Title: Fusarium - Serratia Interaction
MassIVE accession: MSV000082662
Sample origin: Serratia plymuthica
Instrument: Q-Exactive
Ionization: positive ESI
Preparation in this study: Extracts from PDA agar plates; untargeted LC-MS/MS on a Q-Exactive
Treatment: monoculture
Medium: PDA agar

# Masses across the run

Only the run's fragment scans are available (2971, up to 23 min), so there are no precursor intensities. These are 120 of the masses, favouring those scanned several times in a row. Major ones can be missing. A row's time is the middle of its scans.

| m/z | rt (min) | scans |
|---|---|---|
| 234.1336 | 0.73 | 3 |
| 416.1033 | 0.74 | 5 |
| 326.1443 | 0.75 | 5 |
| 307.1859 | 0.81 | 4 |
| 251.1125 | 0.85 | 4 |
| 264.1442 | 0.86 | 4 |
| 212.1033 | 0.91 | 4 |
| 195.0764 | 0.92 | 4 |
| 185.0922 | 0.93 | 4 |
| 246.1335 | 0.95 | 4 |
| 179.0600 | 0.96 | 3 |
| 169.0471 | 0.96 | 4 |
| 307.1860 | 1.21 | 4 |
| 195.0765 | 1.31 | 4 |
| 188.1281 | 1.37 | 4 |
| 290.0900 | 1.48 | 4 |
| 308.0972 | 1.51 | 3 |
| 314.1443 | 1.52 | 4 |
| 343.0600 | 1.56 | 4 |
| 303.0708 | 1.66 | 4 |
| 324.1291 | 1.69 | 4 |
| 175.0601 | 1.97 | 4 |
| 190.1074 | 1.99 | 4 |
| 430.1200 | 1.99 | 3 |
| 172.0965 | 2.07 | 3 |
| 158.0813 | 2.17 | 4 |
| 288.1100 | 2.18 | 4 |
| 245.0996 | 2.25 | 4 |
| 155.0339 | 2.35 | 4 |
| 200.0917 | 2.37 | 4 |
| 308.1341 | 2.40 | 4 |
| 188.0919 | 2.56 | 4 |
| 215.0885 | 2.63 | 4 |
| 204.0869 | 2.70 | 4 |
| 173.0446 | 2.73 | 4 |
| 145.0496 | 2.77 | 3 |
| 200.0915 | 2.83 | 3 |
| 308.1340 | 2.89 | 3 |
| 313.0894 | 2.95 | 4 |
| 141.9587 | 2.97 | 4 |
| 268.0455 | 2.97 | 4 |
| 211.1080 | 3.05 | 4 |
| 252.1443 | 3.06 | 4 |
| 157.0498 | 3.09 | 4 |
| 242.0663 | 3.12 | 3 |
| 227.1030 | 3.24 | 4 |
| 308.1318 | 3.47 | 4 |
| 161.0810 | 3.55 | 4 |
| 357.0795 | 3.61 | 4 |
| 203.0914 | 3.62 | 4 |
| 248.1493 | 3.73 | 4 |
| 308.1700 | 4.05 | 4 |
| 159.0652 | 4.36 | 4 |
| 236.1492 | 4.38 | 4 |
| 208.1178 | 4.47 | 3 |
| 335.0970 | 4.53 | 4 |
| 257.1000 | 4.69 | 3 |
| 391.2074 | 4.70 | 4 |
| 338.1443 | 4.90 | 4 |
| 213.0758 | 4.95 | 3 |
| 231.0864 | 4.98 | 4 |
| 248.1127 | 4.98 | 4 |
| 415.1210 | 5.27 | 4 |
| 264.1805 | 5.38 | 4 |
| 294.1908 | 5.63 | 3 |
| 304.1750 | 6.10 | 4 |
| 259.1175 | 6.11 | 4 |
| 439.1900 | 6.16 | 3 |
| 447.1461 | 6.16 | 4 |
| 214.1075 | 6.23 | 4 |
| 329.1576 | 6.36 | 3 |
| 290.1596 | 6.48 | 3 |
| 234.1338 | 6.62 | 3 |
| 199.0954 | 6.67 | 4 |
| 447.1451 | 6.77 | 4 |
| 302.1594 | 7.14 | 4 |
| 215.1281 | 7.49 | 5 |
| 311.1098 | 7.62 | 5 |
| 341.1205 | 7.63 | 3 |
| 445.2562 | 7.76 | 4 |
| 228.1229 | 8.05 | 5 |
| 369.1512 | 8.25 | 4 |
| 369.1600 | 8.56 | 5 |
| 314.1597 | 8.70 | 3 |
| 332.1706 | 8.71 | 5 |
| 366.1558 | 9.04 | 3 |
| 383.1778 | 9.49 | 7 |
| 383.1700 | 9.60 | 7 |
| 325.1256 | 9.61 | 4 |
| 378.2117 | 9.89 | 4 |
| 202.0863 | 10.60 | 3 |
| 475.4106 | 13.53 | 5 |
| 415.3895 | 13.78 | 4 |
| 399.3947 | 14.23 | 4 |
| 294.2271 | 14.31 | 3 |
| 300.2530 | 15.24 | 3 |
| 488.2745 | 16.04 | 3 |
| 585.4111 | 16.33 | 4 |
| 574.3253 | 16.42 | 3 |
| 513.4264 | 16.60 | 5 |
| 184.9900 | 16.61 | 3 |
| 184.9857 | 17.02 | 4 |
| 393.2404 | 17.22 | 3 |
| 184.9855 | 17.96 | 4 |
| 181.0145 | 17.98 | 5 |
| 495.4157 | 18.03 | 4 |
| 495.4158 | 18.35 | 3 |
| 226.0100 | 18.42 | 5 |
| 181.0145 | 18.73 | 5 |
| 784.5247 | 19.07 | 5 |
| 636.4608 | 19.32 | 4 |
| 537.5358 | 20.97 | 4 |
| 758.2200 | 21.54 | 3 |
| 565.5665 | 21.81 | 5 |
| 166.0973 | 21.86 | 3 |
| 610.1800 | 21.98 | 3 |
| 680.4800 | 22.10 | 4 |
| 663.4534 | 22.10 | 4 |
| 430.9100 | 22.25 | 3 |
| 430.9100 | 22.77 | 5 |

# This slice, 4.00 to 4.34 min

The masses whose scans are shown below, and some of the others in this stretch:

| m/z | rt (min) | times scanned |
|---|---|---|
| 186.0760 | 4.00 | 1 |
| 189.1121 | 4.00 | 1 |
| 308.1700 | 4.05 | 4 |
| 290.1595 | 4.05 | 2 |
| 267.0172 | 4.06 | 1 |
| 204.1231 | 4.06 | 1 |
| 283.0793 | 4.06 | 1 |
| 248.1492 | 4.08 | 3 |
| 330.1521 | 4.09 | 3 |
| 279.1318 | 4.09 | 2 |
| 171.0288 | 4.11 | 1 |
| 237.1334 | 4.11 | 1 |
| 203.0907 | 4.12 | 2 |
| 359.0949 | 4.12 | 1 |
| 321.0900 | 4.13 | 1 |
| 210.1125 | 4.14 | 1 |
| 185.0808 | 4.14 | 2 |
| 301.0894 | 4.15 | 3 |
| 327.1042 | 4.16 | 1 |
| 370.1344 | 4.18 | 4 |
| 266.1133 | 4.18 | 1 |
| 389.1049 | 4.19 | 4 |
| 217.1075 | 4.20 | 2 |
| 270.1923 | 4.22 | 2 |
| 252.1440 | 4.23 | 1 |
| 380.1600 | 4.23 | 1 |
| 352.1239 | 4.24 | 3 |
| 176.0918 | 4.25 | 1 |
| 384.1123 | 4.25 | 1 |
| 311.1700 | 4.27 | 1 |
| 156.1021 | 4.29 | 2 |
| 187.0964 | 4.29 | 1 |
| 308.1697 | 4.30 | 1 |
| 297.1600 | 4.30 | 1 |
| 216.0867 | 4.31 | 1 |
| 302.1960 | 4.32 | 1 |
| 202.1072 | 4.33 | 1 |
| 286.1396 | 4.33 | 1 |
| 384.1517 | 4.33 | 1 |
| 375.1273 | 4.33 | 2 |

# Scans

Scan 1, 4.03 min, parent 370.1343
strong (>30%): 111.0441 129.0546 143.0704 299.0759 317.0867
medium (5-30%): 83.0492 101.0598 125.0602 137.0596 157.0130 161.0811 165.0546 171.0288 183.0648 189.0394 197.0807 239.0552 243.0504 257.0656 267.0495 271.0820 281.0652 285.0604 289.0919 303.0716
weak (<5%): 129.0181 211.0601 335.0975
Ion C13H24NO11+, likely [M+NH4]+ of C13H20O11; structure open. (p = 0.99).
Peaks:
m/z 83.0492 C5H7O+
m/z 101.0598 C5H9O2+
m/z 111.0441 C6H7O2+
m/z 125.0602 C7H9O2+
m/z 129.0181 C5H5O4+
m/z 129.0546 C6H9O3+
m/z 137.0596 C8H9O2+
m/z 143.0704 C7H11O3+
m/z 157.0130 C6H5O5+
m/z 161.0811 C7H13O4+
m/z 165.0546 C9H9O3+
m/z 171.0288 C7H7O5+
m/z 183.0648 C9H11O4+
m/z 189.0394 C7H9O6+
m/z 197.0807 C10H13O4+
m/z 211.0601 C10H11O5+
m/z 239.0552 C11H11O6+
m/z 243.0504 C10H11O7+
m/z 257.0656 C11H13O7+
m/z 267.0495 C12H11O7+
m/z 271.0820 C12H15O7+
m/z 281.0652 C13H13O7+
m/z 285.0604 C12H13O8+
m/z 289.0919 C12H17O8+
m/z 299.0759 C13H15O8+
m/z 303.0716 C12H15O9+
m/z 317.0867 C13H17O9+ (loss of 2 H2O + NH3)
m/z 335.0975 C13H19O10+ (loss of H2O + NH3)

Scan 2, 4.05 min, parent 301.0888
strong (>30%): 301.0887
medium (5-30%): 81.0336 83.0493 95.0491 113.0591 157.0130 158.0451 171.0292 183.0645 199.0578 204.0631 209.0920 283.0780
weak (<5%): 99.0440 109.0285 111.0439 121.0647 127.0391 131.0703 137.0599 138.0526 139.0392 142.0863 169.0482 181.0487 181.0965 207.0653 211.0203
Ion C11H18NaO8+, likely [M+Na]+ of C11H18O8; structure open. A better scan would help confirm this. (p = 0.76).
Peaks:
m/z 81.0336 C5H5O+
m/z 83.0493 C5H7O+
m/z 95.0491 C6H7O+
m/z 99.0440 C5H7O2+
m/z 109.0285 C6H5O2+
m/z 111.0439 C6H7O2+
m/z 113.0591 C6H9O2+
m/z 121.0647 C8H9O+
m/z 127.0391 C6H7O3+
m/z 131.0703 C6H11O3+
m/z 137.0599 C8H9O2+
m/z 139.0392 C7H7O3+
m/z 157.0130 C6H5O5+
m/z 169.0482 C6H10NaO4+
m/z 171.0292 C7H7O5+
m/z 181.0487 C9H9O4+
m/z 183.0645 C9H11O4+
m/z 199.0578 C7H12NaO5+
m/z 207.0653 C11H11O4+
m/z 211.0203 C7H8NaO6+ (loss of C4H10O2)
m/z 283.0780 C11H16NaO7+ (loss of H2O)
m/z 301.0887 C11H18NaO8+ precursor

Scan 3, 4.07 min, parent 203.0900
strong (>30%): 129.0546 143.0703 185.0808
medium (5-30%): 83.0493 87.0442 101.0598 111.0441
Composition C9H15O5+; not identified further. (p = 1.00).
Peaks:
m/z 83.0493 C5H7O+
m/z 87.0442 C4H7O2+
m/z 101.0598 C5H9O2+
m/z 111.0441 C6H7O2+ (loss of C3H8O3)
m/z 129.0546 C6H9O3+ (loss of C3H6O2)
m/z 143.0703 C7H11O3+ (loss of C2H4O2)
m/z 185.0808 C9H13O4+ (loss of H2O)

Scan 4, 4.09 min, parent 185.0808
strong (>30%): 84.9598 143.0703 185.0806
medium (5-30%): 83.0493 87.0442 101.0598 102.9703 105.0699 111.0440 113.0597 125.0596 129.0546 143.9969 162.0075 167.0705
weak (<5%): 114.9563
Composition C9H13O4+; not identified further. (p = 0.98).
Peaks:
m/z 83.0493 C5H7O+
m/z 87.0442 C4H7O2+ (loss of C5H6O2)
m/z 101.0598 C5H9O2+ (loss of C4H4O2)
m/z 105.0699 C8H9+ (loss of CH4O4)
m/z 111.0440 C6H7O2+ (loss of C3H6O2)
m/z 113.0597 C6H9O2+ (loss of C3H4O2)
m/z 125.0596 C7H9O2+ (loss of C2H4O2)
m/z 129.0546 C6H9O3+ (loss of C3H4O)
m/z 143.0703 C7H11O3+ (loss of C2H2O)
m/z 167.0705 C9H11O3+ (loss of H2O)
m/z 185.0806 C9H13O4+ precursor

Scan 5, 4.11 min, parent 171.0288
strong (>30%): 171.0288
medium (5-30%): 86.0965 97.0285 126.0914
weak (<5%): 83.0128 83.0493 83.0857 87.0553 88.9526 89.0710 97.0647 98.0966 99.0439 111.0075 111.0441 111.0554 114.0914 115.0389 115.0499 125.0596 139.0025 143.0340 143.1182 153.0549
Mass differences fit CO to 143.0340, CH4O to 139.0025, C2H2O3 to 97.0285. Fragments with one fitting formula: 111.0075 C5H3O3+, 97.0285 C5H5O2+, 83.0493 C5H7O+, 83.0128 C4H3O2+.

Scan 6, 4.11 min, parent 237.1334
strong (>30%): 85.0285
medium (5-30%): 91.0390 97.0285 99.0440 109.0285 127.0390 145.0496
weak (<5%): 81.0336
Ion C10H21O6+, likely [M+H]+ of C10H20O6; structure open. (p = 0.99).
Peaks:
m/z 81.0336 C5H5O+
m/z 85.0285 C4H5O2+
m/z 91.0390 C3H7O3+
m/z 97.0285 C5H5O2+
m/z 99.0440 C5H7O2+
m/z 109.0285 C6H5O2+
m/z 127.0390 C6H7O3+
Possible structures for C10H20O6 [M+H]+ (probability):
Butyl-a-glucopyranoside, CCCCOC1OC(CO)C(O)C(O)C1O, p=11%
2-butan-2-yloxy-6-(hydroxymethyl)oxane-3,4,5-triol, CCC(C)OC1OC(CO)C(O)C(O)C1O, p=5%
2-(hydroxymethyl)-6-(2-methylpropoxy)oxane-3,4,5-triol, CC(C)COC1OC(CO)C(O)C(O)C1O, p=5%
none of these, p=79%

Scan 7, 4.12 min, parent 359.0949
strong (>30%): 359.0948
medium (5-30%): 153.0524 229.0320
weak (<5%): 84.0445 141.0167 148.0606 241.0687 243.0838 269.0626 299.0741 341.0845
Ion C13H20NaO10+, likely [M+Na]+ of C13H20O10; structure open. (p = 0.92).
Peaks:
m/z 141.0167 C4H6NaO4+
m/z 153.0524 C6H10NaO3+
m/z 229.0320 C7H10NaO7+
m/z 241.0687 C9H14NaO6+
m/z 243.0838 C9H16NaO6+
m/z 269.0626 C10H14NaO7+ (loss of C3H6O3)
m/z 299.0741 C11H16NaO8+ (loss of C2H4O2)
m/z 341.0845 C13H18NaO9+ (loss of H2O)
m/z 359.0948 C13H20NaO10+ precursor

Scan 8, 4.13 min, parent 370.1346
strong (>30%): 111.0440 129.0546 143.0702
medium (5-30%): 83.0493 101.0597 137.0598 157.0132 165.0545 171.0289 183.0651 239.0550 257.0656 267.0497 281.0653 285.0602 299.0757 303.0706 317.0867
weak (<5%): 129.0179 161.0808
Ion C13H24NO11+, likely [M+NH4]+ of C13H20O11; structure open. (p = 0.99).
Peaks:
m/z 83.0493 C5H7O+
m/z 101.0597 C5H9O2+
m/z 111.0440 C6H7O2+
m/z 129.0179 C5H5O4+
m/z 129.0546 C6H9O3+
m/z 137.0598 C8H9O2+
m/z 143.0702 C7H11O3+
m/z 157.0132 C6H5O5+
m/z 161.0808 C7H13O4+
m/z 165.0545 C9H9O3+
m/z 171.0289 C7H7O5+
m/z 183.0651 C9H11O4+
m/z 239.0550 C11H11O6+
m/z 257.0656 C11H13O7+
m/z 267.0497 C12H11O7+
m/z 281.0653 C13H13O7+
m/z 285.0602 C12H13O8+
m/z 299.0757 C13H15O8+
m/z 303.0706 C12H15O9+
m/z 317.0867 C13H17O9+ (loss of 2 H2O + NH3)

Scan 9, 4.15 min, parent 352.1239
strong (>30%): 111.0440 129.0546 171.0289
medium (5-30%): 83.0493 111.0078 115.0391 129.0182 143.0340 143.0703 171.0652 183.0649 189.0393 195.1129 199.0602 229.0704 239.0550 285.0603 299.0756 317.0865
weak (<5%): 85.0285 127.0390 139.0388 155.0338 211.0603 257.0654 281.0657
Composition C13H22NO10+; not identified further. (p = 0.99).
Peaks:
m/z 83.0493 C5H7O+
m/z 85.0285 C4H5O2+
m/z 111.0078 C5H3O3+
m/z 111.0440 C6H7O2+
m/z 115.0391 C5H7O3+
m/z 127.0390 C6H7O3+
m/z 129.0182 C5H5O4+
m/z 129.0546 C6H9O3+
m/z 139.0388 C7H7O3+
m/z 143.0340 C6H7O4+
m/z 143.0703 C7H11O3+
m/z 155.0338 C7H7O4+
m/z 171.0289 C7H7O5+
m/z 171.0652 C8H11O4+
m/z 183.0649 C9H11O4+
m/z 189.0393 C7H9O6+
m/z 199.0602 C9H11O5+
m/z 211.0603 C10H11O5+
m/z 229.0704 C10H13O6+
m/z 239.0550 C11H11O6+
m/z 257.0654 C11H13O7+
m/z 281.0657 C13H13O7+
m/z 285.0603 C12H13O8+
m/z 299.0756 C13H15O8+ (loss of 2 H2O + NH3)
m/z 317.0865 C13H17O9+ (loss of H2O + NH3)

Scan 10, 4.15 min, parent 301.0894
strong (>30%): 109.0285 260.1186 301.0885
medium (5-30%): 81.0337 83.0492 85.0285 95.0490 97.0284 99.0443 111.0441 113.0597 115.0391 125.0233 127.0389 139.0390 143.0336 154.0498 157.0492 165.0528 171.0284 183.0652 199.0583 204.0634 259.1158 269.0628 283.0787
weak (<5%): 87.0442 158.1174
Ion C11H18NaO8+, likely [M+Na]+ of C11H18O8; structure open. (p = 0.92).
Peaks:
m/z 81.0337 C5H5O+
m/z 83.0492 C5H7O+
m/z 85.0285 C4H5O2+
m/z 87.0442 C4H7O2+
m/z 95.0490 C6H7O+
m/z 97.0284 C5H5O2+
m/z 99.0443 C5H7O2+
m/z 109.0285 C6H5O2+
m/z 111.0441 C6H7O2+
m/z 113.0597 C6H9O2+
m/z 115.0391 C5H7O3+
m/z 125.0233 C6H5O3+
m/z 127.0389 C6H7O3+
m/z 139.0390 C7H7O3+
m/z 143.0336 C6H7O4+
m/z 157.0492 C7H9O4+
m/z 165.0528 C7H10NaO3+
m/z 171.0284 C7H7O5+
m/z 183.0652 C9H11O4+
m/z 199.0583 C7H12NaO5+
m/z 269.0628 C10H14NaO7+ (loss of CH4O)
m/z 283.0787 C11H16NaO7+ (loss of H2O)
m/z 301.0885 C11H18NaO8+ precursor

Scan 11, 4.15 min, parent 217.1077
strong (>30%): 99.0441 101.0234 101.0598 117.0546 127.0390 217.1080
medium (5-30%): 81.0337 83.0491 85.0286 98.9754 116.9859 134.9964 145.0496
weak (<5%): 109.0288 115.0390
Composition C10H17O5+; not identified further. (p = 0.98).
Peaks:
m/z 81.0337 C5H5O+
m/z 83.0491 C5H7O+
m/z 85.0286 C4H5O2+
m/z 99.0441 C5H7O2+
m/z 101.0234 C4H5O3+
m/z 101.0598 C5H9O2+
m/z 109.0288 C6H5O2+
m/z 115.0390 C5H7O3+
m/z 117.0546 C5H9O3+
m/z 127.0390 C6H7O3+ (loss of C4H10O2)
m/z 145.0496 C6H9O4+ (loss of C4H8O)
m/z 217.1080 C10H17O5+ precursor

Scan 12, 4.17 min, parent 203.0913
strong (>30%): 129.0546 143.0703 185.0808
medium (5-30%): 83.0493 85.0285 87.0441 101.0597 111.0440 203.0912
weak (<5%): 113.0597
Composition C9H15O5+; not identified further. (p = 1.00).
Peaks:
m/z 83.0493 C5H7O+
m/z 85.0285 C4H5O2+
m/z 87.0441 C4H7O2+
m/z 101.0597 C5H9O2+
m/z 111.0440 C6H7O2+ (loss of C3H8O3)
m/z 113.0597 C6H9O2+ (loss of C3H6O3)
m/z 129.0546 C6H9O3+ (loss of C3H6O2)
m/z 143.0703 C7H11O3+ (loss of C2H4O2)
m/z 185.0808 C9H13O4+ (loss of H2O)
m/z 203.0912 C9H15O5+ precursor

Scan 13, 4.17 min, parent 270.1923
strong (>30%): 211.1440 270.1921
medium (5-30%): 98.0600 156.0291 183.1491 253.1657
[M+H]+ of C12H23N5O2; a weak lead is cyclo(L-Leu-Arg), CC(C)CC1NC(=O)C(CCCNC(=N)N)NC1=O or something close to it. (p = 0.51).
Peaks:
m/z 98.0600 C5H8NO+
m/z 183.1491 C10H19N2O+ (loss of C2H5N3O)
m/z 211.1440 C11H19N2O2+ (loss of CH5N3)
m/z 253.1657 C12H21N4O2+ (loss of NH3)
m/z 270.1921 C12H24N5O2+ precursor
Possible structures for C12H23N5O2 [M+H]+ (probability):
cyclo(L-Leu-Arg), CC(C)CC1NC(=O)C(CCCNC(=N)N)NC1=O, p=36%
CCC(C)C1NC(=O)C(CCCNC(=N)N)NC1=O (in silico), p=8%
none of these, p=56%

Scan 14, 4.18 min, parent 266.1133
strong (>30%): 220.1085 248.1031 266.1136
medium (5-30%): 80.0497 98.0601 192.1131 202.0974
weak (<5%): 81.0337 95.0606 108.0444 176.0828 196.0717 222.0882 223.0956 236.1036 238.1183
Ion C12H16N3O4+, likely [M+H]+ of C12H15N3O4; structure open. (p = 0.98). Class: Carboxylic acids and derivatives.
Peaks:
m/z 80.0497 C5H6N+
m/z 81.0337 C5H5O+
m/z 95.0606 C5H7N2+
m/z 98.0601 C5H8NO+
m/z 108.0444 C6H6NO+
m/z 192.1131 C10H14N3O+ (loss of C2H2O3)
m/z 196.0717 C8H10N3O3+ (loss of C4H6O)
m/z 202.0974 C11H12N3O+ (loss of CH2O2 + H2O)
m/z 220.1085 C11H14N3O2+ (loss of CH2O2)
m/z 222.0882 C10H12N3O3+ (loss of C2H4O)
m/z 236.1036 C11H14N3O3+ (loss of CH2O)
m/z 238.1183 C11H16N3O3+ (loss of CO)
m/z 248.1031 C12H14N3O3+ (loss of H2O)
m/z 266.1136 C12H16N3O4+ precursor

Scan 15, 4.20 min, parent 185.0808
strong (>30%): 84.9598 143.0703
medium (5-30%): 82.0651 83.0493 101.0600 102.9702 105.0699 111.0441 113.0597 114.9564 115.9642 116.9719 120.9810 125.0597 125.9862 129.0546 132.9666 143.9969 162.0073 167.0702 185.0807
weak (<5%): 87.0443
Composition C9H13O4+; not identified further. Some main peaks are unassigned, so the spectrum may be mixed.

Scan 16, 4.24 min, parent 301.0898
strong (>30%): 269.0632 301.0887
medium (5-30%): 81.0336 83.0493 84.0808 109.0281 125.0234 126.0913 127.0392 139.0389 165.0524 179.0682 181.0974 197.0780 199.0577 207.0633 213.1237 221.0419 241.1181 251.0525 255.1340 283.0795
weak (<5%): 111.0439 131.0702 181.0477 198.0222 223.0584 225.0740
Mass differences fit H2O to 283.0795, CH4O to 269.0632. Fragments with one fitting formula: 127.0392 C6H7O3+, 125.0234 C6H5O3+, 84.0808 C5H10N+, 83.0493 C5H7O+, 81.0336 C5H5O+. Often a marker: 84.0808 (lysine or pipecolate immonium); isomers are possible.

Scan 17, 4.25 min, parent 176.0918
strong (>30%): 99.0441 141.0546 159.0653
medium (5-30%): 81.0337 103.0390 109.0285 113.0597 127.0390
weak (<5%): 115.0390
Ion C7H14NO4+, likely [M+NH4]+ of C7H10O4; structure open. (p = 0.97).
Peaks:
m/z 81.0337 C5H5O+
m/z 99.0441 C5H7O2+ (loss of C2H7NO2)
m/z 103.0390 C4H7O3+ (loss of C3H7NO)
m/z 109.0285 C6H5O2+
m/z 113.0597 C6H9O2+ (loss of CH5NO2)
m/z 115.0390 C5H7O3+ (loss of C2H7NO)
m/z 127.0390 C6H7O3+
m/z 141.0546 C7H9O3+ (loss of H2O + NH3)
m/z 159.0653 C7H11O4+ (loss of NH3)

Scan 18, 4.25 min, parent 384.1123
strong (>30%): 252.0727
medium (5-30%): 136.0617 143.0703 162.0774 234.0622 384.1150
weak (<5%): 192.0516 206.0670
Ion C14H18N5O8+, likely [M+H]+ of C14H17N5O8; structure open. (p = 0.71).
Peaks:
m/z 136.0617 C5H6N5+
m/z 143.0703 C7H11O3+
m/z 162.0774 C7H8N5+
m/z 192.0516 C7H6N5O2+
m/z 252.0727 C9H10N5O4+
m/z 384.1150 C14H18N5O8+ precursor
Possible structures for C14H17N5O8 [M+H]+ (probability):
S-N6-succinyladenosine, O=C(O)CC(Nc1ncnc2c1ncn2C1OC(CO)C(O)C1O)C(=O)O, p=22%
none of these, p=78%

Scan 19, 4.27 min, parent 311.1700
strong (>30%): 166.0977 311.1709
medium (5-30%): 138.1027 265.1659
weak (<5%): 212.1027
Ranked ion formulas (unconfirmed): C14H23N4O4+ 0.28.

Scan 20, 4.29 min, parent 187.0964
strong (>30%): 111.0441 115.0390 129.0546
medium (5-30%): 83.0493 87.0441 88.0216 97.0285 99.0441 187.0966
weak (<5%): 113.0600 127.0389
Composition C9H15O4+; not identified further. (p = 0.93).
Peaks:
m/z 83.0493 C5H7O+
m/z 87.0441 C4H7O2+
m/z 97.0285 C5H5O2+ (loss of C4H10O2)
m/z 99.0441 C5H7O2+ (loss of C4H8O2)
m/z 111.0441 C6H7O2+ (loss of C3H8O2)
m/z 113.0600 C6H9O2+ (loss of C3H6O2)
m/z 115.0390 C5H7O3+ (loss of C4H8O)
m/z 127.0389 C6H7O3+ (loss of C3H8O)
m/z 129.0546 C6H9O3+ (loss of C3H6O)
m/z 187.0966 C9H15O4+ precursor

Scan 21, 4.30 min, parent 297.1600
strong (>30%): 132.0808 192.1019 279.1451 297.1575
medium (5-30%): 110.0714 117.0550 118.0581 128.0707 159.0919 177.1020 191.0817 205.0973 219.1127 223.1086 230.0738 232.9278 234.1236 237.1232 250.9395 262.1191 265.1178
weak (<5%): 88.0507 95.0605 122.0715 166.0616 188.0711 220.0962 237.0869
Mass differences fit C6H6 to 219.1127. Fragments with one fitting formula: 159.0919 C10H11N2+, 132.0808 C9H10N+, 95.0605 C5H7N2+. Often a marker: 159.0919 (tryptophan immonium); isomers are possible.

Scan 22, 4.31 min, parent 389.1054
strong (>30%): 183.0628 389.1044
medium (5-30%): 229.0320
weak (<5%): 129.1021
Ion C14H22NaO11+, likely [M+Na]+ of C14H22O11; structure open. (p = 0.81).
Peaks:
m/z 183.0628 C7H12NaO4+
m/z 229.0320 C7H10NaO7+
m/z 389.1044 C14H22NaO11+ precursor

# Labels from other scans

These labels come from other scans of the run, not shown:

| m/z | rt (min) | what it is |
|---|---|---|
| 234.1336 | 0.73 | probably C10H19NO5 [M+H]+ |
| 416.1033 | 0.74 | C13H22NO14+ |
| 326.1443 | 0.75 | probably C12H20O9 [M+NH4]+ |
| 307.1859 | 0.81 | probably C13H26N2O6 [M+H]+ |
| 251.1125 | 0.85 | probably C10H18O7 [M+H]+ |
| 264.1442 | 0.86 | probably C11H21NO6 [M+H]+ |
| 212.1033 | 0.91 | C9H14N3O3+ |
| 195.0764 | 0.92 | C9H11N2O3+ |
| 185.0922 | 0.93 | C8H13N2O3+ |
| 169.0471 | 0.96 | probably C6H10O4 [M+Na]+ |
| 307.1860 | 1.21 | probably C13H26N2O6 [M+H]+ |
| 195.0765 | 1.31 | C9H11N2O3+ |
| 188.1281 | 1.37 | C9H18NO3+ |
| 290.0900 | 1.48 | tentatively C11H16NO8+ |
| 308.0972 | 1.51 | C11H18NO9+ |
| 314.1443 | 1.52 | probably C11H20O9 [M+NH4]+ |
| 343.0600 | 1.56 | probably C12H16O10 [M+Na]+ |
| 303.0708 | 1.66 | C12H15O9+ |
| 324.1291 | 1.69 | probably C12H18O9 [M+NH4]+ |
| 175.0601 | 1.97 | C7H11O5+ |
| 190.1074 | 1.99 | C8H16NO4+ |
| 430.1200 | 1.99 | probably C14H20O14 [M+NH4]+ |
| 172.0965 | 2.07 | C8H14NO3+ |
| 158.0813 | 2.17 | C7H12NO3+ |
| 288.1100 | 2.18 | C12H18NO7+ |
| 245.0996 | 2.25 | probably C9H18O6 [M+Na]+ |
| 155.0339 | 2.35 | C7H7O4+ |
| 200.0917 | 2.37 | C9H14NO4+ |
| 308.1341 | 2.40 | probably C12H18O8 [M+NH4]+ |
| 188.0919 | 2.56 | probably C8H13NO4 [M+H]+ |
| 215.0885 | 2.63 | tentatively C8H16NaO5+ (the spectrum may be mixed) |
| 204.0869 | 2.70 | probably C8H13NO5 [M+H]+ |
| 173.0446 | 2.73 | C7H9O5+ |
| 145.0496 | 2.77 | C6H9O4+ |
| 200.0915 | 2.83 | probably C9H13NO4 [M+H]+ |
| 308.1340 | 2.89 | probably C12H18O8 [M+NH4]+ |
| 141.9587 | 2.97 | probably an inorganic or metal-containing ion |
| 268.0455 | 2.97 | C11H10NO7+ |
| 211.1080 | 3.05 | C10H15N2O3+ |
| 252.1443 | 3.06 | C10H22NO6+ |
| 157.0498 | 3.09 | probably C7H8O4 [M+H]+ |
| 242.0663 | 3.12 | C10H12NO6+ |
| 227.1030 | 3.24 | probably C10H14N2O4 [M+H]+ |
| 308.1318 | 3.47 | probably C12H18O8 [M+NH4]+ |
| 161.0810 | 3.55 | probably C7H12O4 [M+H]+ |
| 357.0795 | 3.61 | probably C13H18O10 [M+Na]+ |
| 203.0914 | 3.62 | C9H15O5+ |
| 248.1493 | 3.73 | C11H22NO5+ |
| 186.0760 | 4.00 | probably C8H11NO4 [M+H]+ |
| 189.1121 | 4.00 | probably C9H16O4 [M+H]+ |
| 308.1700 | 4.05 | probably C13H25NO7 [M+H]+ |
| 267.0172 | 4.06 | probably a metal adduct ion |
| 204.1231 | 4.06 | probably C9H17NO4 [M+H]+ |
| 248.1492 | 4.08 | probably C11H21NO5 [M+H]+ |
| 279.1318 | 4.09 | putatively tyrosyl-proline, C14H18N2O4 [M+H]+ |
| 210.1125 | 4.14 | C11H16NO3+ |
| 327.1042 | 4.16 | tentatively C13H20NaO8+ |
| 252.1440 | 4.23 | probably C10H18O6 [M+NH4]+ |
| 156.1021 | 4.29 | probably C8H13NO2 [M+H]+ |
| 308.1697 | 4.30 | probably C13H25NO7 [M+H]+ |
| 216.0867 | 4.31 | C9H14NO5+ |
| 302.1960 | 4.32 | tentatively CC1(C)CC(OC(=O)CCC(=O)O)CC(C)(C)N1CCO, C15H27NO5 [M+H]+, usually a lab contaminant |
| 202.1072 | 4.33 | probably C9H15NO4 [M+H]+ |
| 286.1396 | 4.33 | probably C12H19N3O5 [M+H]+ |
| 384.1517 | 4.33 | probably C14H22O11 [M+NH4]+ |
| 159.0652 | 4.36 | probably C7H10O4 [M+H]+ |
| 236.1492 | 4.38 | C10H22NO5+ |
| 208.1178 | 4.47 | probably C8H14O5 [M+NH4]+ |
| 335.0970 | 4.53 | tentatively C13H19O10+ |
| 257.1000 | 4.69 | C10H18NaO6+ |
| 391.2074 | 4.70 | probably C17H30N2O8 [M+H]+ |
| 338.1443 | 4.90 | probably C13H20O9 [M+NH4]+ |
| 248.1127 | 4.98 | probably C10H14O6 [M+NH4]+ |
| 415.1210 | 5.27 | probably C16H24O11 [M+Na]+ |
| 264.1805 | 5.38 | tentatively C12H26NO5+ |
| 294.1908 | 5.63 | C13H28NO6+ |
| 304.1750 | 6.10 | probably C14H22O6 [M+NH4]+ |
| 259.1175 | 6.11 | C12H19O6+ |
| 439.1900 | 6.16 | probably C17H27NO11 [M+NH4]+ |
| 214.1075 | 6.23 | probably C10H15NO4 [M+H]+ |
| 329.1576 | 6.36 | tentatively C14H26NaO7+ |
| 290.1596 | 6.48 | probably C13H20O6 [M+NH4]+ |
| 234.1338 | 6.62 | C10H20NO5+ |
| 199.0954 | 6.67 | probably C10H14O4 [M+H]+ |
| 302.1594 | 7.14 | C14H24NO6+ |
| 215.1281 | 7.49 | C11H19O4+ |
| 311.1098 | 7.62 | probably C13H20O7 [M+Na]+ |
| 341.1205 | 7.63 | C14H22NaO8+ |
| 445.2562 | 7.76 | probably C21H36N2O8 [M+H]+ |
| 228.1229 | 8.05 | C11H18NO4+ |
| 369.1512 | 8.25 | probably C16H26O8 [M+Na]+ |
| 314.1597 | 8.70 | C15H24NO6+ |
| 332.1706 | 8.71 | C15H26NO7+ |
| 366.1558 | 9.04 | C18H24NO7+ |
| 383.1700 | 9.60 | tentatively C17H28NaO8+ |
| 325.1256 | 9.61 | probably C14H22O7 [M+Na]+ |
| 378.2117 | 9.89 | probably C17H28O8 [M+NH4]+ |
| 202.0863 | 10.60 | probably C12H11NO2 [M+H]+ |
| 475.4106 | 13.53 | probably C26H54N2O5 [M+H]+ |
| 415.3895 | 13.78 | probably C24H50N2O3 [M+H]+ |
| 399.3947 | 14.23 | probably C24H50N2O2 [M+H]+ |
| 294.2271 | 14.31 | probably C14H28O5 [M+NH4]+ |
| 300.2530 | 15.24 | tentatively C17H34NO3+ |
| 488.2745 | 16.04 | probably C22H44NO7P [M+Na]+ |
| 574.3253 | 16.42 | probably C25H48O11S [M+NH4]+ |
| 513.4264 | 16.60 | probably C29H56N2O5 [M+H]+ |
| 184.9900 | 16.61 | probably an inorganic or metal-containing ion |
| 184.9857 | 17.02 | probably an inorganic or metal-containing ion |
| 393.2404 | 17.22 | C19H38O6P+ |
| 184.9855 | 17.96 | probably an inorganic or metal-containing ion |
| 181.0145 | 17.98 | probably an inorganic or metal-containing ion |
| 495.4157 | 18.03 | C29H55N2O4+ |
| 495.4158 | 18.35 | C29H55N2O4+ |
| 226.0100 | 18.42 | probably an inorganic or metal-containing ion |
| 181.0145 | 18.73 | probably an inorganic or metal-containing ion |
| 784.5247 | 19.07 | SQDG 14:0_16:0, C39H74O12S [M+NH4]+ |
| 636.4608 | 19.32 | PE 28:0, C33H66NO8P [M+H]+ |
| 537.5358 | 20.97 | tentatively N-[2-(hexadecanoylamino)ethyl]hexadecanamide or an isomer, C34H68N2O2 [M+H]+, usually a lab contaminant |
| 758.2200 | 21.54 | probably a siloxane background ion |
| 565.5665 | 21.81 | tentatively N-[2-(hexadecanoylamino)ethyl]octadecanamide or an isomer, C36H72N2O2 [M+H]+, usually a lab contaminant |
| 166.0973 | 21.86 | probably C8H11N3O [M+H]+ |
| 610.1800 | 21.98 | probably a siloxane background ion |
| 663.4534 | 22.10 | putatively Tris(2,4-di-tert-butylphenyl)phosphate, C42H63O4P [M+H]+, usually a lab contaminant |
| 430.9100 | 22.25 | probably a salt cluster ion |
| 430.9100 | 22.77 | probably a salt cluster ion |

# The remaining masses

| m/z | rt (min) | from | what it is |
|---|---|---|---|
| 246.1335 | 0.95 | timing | probably [M+H-H2O]+ of the molecule that gives 264.1442 (C11H21NO6) |
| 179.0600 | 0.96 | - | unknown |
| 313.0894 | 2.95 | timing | probably [M+Na]+ of the molecule that gives 308.1340 (C12H18O8) |
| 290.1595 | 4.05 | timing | probably [M+H-H2O]+ of the molecule that gives 308.1700 (C13H25NO7) |
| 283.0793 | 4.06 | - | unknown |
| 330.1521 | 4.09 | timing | probably [M+Na]+ of the molecule that gives 308.1700 (C13H25NO7) |
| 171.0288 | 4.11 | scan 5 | unknown |
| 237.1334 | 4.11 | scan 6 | probably C10H20O6 [M+H]+ |
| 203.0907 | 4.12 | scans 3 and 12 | C9H15O5+ |
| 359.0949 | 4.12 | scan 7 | probably C13H20O10 [M+Na]+ |
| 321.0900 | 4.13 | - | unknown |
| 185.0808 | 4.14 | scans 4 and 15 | C9H13O4+ |
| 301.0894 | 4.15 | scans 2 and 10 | probably C11H18O8 [M+Na]+ |
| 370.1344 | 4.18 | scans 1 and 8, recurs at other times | probably C13H20O11 [M+NH4]+ (perhaps background, or a peak's tail) |
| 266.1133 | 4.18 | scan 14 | probably C12H15N3O4 [M+H]+ |
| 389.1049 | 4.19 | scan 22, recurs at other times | probably C14H22O11 [M+Na]+ (perhaps background, or a peak's tail) |
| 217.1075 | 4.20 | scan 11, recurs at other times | C10H17O5+ (perhaps background, or a peak's tail) |
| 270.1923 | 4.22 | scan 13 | tentatively cyclo(L-Leu-Arg) or an isomer, C12H23N5O2 [M+H]+ |
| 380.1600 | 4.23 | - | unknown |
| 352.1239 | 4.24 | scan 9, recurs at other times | C13H22NO10+ (perhaps background, or a peak's tail) |
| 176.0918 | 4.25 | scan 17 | probably C7H10O4 [M+NH4]+ |
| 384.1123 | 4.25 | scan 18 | probably C14H17N5O8 [M+H]+ |
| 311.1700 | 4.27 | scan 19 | unknown |
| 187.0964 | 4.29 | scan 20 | C9H15O4+ |
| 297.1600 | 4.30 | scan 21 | unknown |
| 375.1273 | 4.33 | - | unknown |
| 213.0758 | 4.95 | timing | probably [M+H-H2O]+ of the molecule that gives 248.1127 (C10H14O6) |
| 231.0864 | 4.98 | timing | probably [M+H]+ of the molecule that gives 248.1127 (C10H14O6) |
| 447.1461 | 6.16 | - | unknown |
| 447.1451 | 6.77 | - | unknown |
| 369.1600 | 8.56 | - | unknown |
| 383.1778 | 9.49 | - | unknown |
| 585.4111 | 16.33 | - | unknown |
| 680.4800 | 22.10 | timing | probably [M+NH4]+ of the molecule that gives 663.4534 (putatively Tris(2,4-di-tert-butylphenyl)phosphate), usually a lab contaminant |

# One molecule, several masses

- At 0.86 min, 2 masses probably come from one molecule, C11H21NO6: 264.1442 [M+H]+ and 246.1335 [M+H-H2O]+.
- At 2.89 min, 2 masses probably come from one molecule, C12H18O8: 308.1340 [M+NH4]+ and 313.0894 [M+Na]+.
- At 4.05 min, 3 masses probably come from one molecule, C13H25NO7: 308.1700 [M+H]+, 330.1521 [M+Na]+ and 290.1595 [M+H-H2O]+.
- At 4.98 min, 3 masses probably come from one molecule, C10H14O6: 248.1127 [M+NH4]+, 231.0864 [M+H]+ and 213.0758 [M+H-H2O]+.
- At 22.10 min, 2 masses probably come from one molecule, putatively Tris(2,4-di-tert-butylphenyl)phosphate (C42H63O4P), usually a lab contaminant: 663.4534 [M+H]+ and 680.4800 [M+NH4]+.